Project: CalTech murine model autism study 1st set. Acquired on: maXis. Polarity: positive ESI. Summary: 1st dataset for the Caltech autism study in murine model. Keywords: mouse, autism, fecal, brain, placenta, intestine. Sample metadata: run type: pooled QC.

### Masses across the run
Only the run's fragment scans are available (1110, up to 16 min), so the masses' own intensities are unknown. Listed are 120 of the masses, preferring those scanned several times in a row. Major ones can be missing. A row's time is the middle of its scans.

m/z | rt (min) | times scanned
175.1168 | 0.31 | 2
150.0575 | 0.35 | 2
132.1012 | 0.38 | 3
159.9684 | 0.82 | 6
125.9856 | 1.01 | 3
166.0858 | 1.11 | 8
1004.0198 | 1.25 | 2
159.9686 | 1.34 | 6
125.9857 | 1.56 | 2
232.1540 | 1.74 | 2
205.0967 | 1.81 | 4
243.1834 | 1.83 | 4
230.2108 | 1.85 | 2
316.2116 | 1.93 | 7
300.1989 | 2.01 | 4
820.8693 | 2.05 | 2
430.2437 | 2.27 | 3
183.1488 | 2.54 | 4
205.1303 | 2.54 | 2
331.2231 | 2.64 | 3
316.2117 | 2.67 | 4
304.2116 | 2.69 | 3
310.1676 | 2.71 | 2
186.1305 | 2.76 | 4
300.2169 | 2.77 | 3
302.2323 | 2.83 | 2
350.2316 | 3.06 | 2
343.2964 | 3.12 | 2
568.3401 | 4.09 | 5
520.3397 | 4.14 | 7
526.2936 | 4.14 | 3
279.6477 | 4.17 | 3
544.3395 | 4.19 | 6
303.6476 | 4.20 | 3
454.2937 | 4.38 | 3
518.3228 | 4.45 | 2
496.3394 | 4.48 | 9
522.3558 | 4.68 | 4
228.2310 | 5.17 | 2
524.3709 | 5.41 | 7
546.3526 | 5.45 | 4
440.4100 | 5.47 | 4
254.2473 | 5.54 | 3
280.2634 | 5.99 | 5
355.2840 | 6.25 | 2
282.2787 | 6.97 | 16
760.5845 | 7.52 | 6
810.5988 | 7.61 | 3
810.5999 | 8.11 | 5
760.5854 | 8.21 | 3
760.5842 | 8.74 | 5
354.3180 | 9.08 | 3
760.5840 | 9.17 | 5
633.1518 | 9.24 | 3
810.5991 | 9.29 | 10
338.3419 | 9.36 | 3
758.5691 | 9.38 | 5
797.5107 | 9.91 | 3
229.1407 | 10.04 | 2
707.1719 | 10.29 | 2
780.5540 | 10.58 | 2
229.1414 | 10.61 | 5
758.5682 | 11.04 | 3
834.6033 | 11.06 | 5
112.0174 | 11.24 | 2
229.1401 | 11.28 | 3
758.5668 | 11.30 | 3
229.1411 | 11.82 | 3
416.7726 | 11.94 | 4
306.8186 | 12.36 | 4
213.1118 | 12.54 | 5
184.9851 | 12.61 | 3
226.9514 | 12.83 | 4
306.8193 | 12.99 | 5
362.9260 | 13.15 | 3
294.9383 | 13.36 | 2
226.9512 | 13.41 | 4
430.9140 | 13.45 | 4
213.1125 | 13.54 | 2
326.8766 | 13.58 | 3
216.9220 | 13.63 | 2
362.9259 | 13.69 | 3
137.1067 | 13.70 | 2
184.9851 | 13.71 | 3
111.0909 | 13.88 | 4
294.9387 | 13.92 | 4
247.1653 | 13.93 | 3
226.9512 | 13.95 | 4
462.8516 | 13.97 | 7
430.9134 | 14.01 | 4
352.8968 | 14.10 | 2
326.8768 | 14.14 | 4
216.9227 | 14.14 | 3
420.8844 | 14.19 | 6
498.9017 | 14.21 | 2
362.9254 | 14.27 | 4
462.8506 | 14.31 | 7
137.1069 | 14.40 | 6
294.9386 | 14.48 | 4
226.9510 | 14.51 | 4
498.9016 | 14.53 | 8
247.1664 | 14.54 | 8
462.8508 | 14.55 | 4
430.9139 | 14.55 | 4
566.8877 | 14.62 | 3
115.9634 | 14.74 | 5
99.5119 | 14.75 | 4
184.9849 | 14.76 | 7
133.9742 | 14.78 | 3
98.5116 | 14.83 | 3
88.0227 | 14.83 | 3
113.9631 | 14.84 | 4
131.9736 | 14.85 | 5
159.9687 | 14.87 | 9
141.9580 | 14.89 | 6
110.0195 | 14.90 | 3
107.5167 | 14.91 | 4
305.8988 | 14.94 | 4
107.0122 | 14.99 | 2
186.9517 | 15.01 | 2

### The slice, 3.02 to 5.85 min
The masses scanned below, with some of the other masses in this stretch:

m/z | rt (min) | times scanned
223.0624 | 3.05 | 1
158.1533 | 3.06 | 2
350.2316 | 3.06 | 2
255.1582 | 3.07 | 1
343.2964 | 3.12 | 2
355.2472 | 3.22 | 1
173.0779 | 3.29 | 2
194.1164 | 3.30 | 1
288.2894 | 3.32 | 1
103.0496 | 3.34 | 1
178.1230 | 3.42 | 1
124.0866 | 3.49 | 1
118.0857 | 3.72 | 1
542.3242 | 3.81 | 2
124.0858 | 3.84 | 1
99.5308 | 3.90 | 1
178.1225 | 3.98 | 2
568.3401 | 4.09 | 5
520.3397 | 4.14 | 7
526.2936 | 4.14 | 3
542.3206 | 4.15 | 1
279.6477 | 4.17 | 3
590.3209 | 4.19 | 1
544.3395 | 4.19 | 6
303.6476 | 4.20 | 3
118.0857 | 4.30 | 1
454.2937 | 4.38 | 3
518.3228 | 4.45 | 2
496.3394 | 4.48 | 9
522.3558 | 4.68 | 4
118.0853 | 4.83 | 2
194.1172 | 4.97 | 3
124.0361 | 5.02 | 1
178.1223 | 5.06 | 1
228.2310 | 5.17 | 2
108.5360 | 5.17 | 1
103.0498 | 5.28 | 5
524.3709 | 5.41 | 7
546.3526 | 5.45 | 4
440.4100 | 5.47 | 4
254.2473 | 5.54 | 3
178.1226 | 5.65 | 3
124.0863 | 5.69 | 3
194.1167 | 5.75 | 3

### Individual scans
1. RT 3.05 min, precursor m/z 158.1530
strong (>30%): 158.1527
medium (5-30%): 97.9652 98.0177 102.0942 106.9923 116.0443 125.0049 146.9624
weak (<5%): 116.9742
Best ion formula, uncertain: C9H20NO+. A better scan would help confirm this.

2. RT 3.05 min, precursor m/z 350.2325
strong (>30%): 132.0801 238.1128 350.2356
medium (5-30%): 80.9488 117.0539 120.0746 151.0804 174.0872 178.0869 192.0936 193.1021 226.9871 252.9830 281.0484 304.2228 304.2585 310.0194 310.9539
No confident match or formula.

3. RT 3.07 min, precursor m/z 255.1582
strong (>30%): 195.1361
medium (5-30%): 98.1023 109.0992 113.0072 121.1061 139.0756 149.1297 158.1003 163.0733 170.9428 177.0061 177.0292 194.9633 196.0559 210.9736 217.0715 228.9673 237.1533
Best ion formula, uncertain: C14H23O4+. A better scan would help confirm this. (p = 0.80).
Assigned peaks:
- 195.1361 C12H19O2+ (C2H4O2 lost)
- 139.0756 C8H11O2+

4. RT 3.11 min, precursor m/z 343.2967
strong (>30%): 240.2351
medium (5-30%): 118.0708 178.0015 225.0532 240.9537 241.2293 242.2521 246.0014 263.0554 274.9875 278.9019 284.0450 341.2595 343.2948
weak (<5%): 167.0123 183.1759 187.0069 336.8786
The ion is C19H39N2O3+. A better scan would help confirm this. Some main peaks are unassigned, so the spectrum may be mixed.

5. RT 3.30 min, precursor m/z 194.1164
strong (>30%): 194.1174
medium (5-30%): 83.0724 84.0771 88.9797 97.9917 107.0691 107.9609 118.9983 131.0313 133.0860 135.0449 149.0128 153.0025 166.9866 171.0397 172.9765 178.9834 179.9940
Best ion formula, uncertain: C11H16NO2+. A better scan would help confirm this.

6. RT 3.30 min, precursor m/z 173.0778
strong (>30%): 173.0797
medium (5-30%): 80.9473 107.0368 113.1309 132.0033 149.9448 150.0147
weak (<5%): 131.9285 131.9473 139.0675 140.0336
Not annotated.

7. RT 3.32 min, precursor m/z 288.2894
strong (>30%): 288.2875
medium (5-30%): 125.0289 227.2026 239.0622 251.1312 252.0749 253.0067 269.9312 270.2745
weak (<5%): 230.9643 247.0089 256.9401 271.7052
Best ion formula, uncertain: C17H38NO2+.

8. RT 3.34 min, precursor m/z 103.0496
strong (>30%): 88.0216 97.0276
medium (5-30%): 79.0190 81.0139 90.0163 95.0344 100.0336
Best ion formula, uncertain: C3H7N2O2+. A better scan would help confirm this. Some main peaks are unassigned, so the spectrum may be mixed.

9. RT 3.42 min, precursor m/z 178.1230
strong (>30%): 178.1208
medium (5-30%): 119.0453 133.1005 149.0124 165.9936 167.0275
The ion is C11H16NO+. A better scan would help confirm this.

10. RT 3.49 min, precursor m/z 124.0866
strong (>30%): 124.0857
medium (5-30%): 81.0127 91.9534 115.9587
Best ion formula, uncertain: C6H10N3+.

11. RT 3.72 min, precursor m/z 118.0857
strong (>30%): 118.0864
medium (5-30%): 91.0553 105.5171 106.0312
Best ion formula, uncertain: C5H12NO2+. A better scan would help confirm this.

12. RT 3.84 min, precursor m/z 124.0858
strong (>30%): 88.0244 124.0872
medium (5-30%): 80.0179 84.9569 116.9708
Best ion formula, uncertain: C6H10N3+. A better scan would help confirm this.

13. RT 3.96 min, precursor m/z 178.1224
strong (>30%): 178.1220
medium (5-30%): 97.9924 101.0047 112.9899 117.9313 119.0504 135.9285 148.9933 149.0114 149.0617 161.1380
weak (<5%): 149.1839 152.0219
Best ion formula, uncertain: C11H16NO+.

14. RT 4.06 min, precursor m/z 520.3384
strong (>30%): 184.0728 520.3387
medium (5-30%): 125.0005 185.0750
Ion C26H51NO7P+, likely [M+H]+ of C26H50NO7P; structure open. (p = 0.94). Class: Glycerophospholipids.
Assigned peaks:
- 520.3387 C26H51NO7P+ precursor
- 184.0728 C5H15NO4P+
- 125.0005 C2H6O4P+

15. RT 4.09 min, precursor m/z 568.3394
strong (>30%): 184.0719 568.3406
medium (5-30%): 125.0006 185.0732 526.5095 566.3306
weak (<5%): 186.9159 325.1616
Likely the lipid LPC 22:6 (C30H50NO7P, [M+H]+). (p = 0.75).
Assigned peaks:
- 568.3406 C30H51NO7P+ precursor
- 184.0719 C5H15NO4P+
- 125.0006 C2H6O4P+

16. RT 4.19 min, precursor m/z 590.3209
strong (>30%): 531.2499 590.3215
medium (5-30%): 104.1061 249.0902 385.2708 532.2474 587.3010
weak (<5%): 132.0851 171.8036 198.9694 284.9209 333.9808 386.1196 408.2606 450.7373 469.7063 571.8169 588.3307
A weak lead: LPC 22:6, C30H50NO7P, [M+Na]+. (p = 0.52).
Assigned peaks:
- 590.3215 C30H50NNaO7P+ precursor
- 531.2499 C27H41NaO7P+ (C3H9N lost)
- 408.2606 C21H40NNaO3P+
- 249.0902 C17H13O2+
- 104.1061 C5H14NO+

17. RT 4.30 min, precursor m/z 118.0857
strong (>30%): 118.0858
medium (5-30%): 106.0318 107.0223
Best ion formula, uncertain: C5H12NO2+. A better scan would help confirm this.

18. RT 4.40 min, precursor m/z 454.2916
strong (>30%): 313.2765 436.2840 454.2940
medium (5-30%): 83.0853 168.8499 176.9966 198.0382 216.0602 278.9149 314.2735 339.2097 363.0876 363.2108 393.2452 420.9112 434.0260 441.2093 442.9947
The ion is C21H45NO7P+.

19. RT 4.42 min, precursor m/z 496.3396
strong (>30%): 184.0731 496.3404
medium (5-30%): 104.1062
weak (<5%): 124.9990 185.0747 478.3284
LPC 16:0, C24H50NO7P, [M+H]+; lysophosphatidylcholine by its class-specific fragments.
Assigned peaks:
- 496.3404 C24H51NO7P+ precursor
- 478.3284 C24H49NO6P+ (H2O lost)
- 184.0731 C5H15NO4P+
- 124.9990 C2H6O4P+
- 104.1062 C5H14NO+

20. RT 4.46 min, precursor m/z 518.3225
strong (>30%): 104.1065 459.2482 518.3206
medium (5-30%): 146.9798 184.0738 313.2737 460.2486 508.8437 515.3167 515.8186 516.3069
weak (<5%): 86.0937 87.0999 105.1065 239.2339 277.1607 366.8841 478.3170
Elutes with scan 19, and together they fit one molecule, C24H50NO7P, as [M+H]+ there and [M+Na]+ here. Likely the lipid LPC 16:0 (C24H50NO7P, [M+Na]+). (p = 0.86).
Assigned peaks:
- 518.3206 C24H50NNaO7P+ precursor
- 459.2482 C21H41NaO7P+ (C3H9N lost)
- 313.2737 C19H37O3+
- 104.1065 C5H14NO+

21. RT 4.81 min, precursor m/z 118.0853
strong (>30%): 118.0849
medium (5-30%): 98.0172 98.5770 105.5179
Best ion formula, uncertain: C5H12NO2+. A better scan would help confirm this.

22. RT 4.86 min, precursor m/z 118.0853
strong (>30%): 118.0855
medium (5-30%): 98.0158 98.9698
Best ion formula, uncertain: C5H12NO2+. A better scan would help confirm this.

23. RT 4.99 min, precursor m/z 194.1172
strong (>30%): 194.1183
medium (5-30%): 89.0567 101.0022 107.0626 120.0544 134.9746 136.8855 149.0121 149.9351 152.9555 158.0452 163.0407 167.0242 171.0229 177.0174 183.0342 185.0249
Best ion formula, uncertain: C11H16NO2+. A better scan would help confirm this.

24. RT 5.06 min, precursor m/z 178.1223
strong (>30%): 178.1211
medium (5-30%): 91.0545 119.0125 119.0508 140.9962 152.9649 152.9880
The ion is C11H16NO+. A better scan would help confirm this.

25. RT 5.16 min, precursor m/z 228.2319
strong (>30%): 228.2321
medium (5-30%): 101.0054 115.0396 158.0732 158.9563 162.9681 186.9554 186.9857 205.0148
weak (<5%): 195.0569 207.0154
Best ion formula, uncertain: C14H30NO+. A better scan would help confirm this.

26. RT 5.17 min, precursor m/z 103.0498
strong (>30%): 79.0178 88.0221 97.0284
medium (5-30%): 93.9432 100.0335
Best ion formula, uncertain: C3H7N2O2+. A better scan would help confirm this. Some main peaks are unassigned, so the spectrum may be mixed.

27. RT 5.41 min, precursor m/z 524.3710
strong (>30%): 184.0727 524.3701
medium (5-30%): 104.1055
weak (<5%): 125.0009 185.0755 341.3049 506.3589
Fragments are those of a lysophosphatidylcholine. Mass fits LPC 18:0, C26H54NO7P, as [M+H]+.
Assigned peaks:
- 524.3701 C26H55NO7P+ precursor
- 506.3589 C26H53NO6P+ (H2O lost)
- 341.3049 C21H41O3+
- 184.0727 C5H15NO4P+
- 104.1055 C5H14NO+

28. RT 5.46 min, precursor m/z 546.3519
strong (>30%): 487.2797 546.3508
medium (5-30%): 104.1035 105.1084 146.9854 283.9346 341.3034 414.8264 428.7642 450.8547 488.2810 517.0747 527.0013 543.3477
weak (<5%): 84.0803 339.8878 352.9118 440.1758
Elutes with scan 27, and the two masses fit one molecule, C26H54NO7P, as [M+H]+ there and [M+Na]+ here. Likely the lipid LPC 18:0 (C26H54NO7P, [M+Na]+).

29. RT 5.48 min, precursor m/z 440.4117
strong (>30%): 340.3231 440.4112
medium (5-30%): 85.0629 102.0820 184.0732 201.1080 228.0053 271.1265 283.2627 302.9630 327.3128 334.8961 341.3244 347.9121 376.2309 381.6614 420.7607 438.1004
Best ion formula, uncertain: C27H54NO3+. A better scan would help confirm this.

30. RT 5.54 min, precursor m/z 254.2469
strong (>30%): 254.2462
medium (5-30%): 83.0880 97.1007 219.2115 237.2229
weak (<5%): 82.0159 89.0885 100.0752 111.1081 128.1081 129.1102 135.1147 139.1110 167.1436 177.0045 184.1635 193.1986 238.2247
The ion is C16H32NO+.

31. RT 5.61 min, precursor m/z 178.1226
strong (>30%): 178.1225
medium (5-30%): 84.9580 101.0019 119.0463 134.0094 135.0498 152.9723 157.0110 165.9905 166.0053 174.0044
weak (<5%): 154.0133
Best ion formula, uncertain: C11H16NO+. A better scan would help confirm this.

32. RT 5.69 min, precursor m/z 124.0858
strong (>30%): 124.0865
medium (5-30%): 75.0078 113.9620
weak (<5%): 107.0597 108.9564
Best ion formula, uncertain: C6H10N3+. A better scan would help confirm this.

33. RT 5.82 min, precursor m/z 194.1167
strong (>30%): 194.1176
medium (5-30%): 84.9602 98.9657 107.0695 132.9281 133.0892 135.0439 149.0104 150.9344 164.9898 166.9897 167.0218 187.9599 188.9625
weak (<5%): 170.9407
Best ion formula, uncertain: C11H16NO2+. A better scan would help confirm this.

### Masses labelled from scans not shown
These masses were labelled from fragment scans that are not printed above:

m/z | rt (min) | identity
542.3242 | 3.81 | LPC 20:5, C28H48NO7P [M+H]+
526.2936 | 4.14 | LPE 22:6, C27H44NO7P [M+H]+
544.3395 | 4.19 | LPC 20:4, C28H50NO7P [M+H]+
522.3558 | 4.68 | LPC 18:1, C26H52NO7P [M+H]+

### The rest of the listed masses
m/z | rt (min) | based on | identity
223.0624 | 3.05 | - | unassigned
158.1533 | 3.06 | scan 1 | tentatively C9H20NO+
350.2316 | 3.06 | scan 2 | unassigned
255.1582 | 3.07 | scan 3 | tentatively C14H23O4+
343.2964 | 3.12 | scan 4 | probably C19H39N2O3+ (the spectrum may be mixed)
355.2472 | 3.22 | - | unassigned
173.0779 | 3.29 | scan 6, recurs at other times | unassigned (perhaps background, or a peak's tail)
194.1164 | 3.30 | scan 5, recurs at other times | tentatively C11H16NO2+ (perhaps background, or a peak's tail)
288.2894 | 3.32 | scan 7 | tentatively C17H38NO2+
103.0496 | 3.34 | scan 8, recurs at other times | tentatively C3H7N2O2+ (the spectrum may be mixed) (perhaps background, or a peak's tail)
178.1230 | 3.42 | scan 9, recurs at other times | probably C11H16NO+ (perhaps background, or a peak's tail)
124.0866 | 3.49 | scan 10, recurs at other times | tentatively C6H10N3+ (perhaps background, or a peak's tail)
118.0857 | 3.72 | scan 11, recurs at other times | tentatively C5H12NO2+ (perhaps background, or a peak's tail)
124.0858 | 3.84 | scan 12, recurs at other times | tentatively C6H10N3+ (perhaps background, or a peak's tail)
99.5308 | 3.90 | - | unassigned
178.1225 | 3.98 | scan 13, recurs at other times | tentatively C11H16NO+ (perhaps background, or a peak's tail)
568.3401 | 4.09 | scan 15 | likely LPC 22:6, C30H50NO7P [M+H]+
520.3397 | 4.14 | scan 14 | probably C26H50NO7P [M+H]+
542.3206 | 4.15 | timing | probably [M+Na]+ of the molecule that gives 520.3397 (C26H50NO7P)
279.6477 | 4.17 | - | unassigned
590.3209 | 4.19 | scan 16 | tentatively LPC 22:6, C30H50NO7P [M+Na]+
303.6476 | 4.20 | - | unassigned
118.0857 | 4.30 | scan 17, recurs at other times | tentatively C5H12NO2+ (perhaps background, or a peak's tail)
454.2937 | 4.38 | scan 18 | probably C21H45NO7P+
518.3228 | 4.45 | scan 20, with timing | probably [M+Na]+ of the molecule that gives 496.3394 (LPC 16:0)
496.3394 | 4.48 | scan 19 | LPC 16:0, C24H50NO7P [M+H]+
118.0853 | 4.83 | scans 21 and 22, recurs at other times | tentatively C5H12NO2+ (perhaps background, or a peak's tail)
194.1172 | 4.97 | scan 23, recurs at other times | tentatively C11H16NO2+ (perhaps background, or a peak's tail)
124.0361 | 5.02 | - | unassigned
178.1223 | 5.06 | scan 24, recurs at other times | probably C11H16NO+ (perhaps background, or a peak's tail)
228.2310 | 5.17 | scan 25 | tentatively C14H30NO+
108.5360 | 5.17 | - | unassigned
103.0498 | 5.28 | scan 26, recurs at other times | tentatively C3H7N2O2+ (the spectrum may be mixed) (perhaps background, or a peak's tail)
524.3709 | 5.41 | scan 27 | LPC 18:0, C26H54NO7P [M+H]+
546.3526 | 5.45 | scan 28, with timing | probably [M+Na]+ of the molecule that gives 524.3709 (LPC 18:0)
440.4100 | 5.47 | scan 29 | tentatively C27H54NO3+
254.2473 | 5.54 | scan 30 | probably C16H32NO+
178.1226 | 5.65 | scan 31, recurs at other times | tentatively C11H16NO+ (perhaps background, or a peak's tail)
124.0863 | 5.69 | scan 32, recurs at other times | tentatively C6H10N3+ (perhaps background, or a peak's tail)
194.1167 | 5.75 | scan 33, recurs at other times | tentatively C11H16NO2+ (perhaps background, or a peak's tail)

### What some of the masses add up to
- At 4.14 min, 2 masses probably come from one molecule, C26H50NO7P: 520.3397 [M+H]+ and 542.3206 [M+Na]+.
- At 4.48 min, 2 masses probably come from one molecule, LPC 16:0 (C24H50NO7P): 496.3394 [M+H]+ and 518.3228 [M+Na]+.
- At 5.41 min, 2 masses probably come from one molecule, LPC 18:0 (C26H54NO7P): 524.3709 [M+H]+ and 546.3526 [M+Na]+.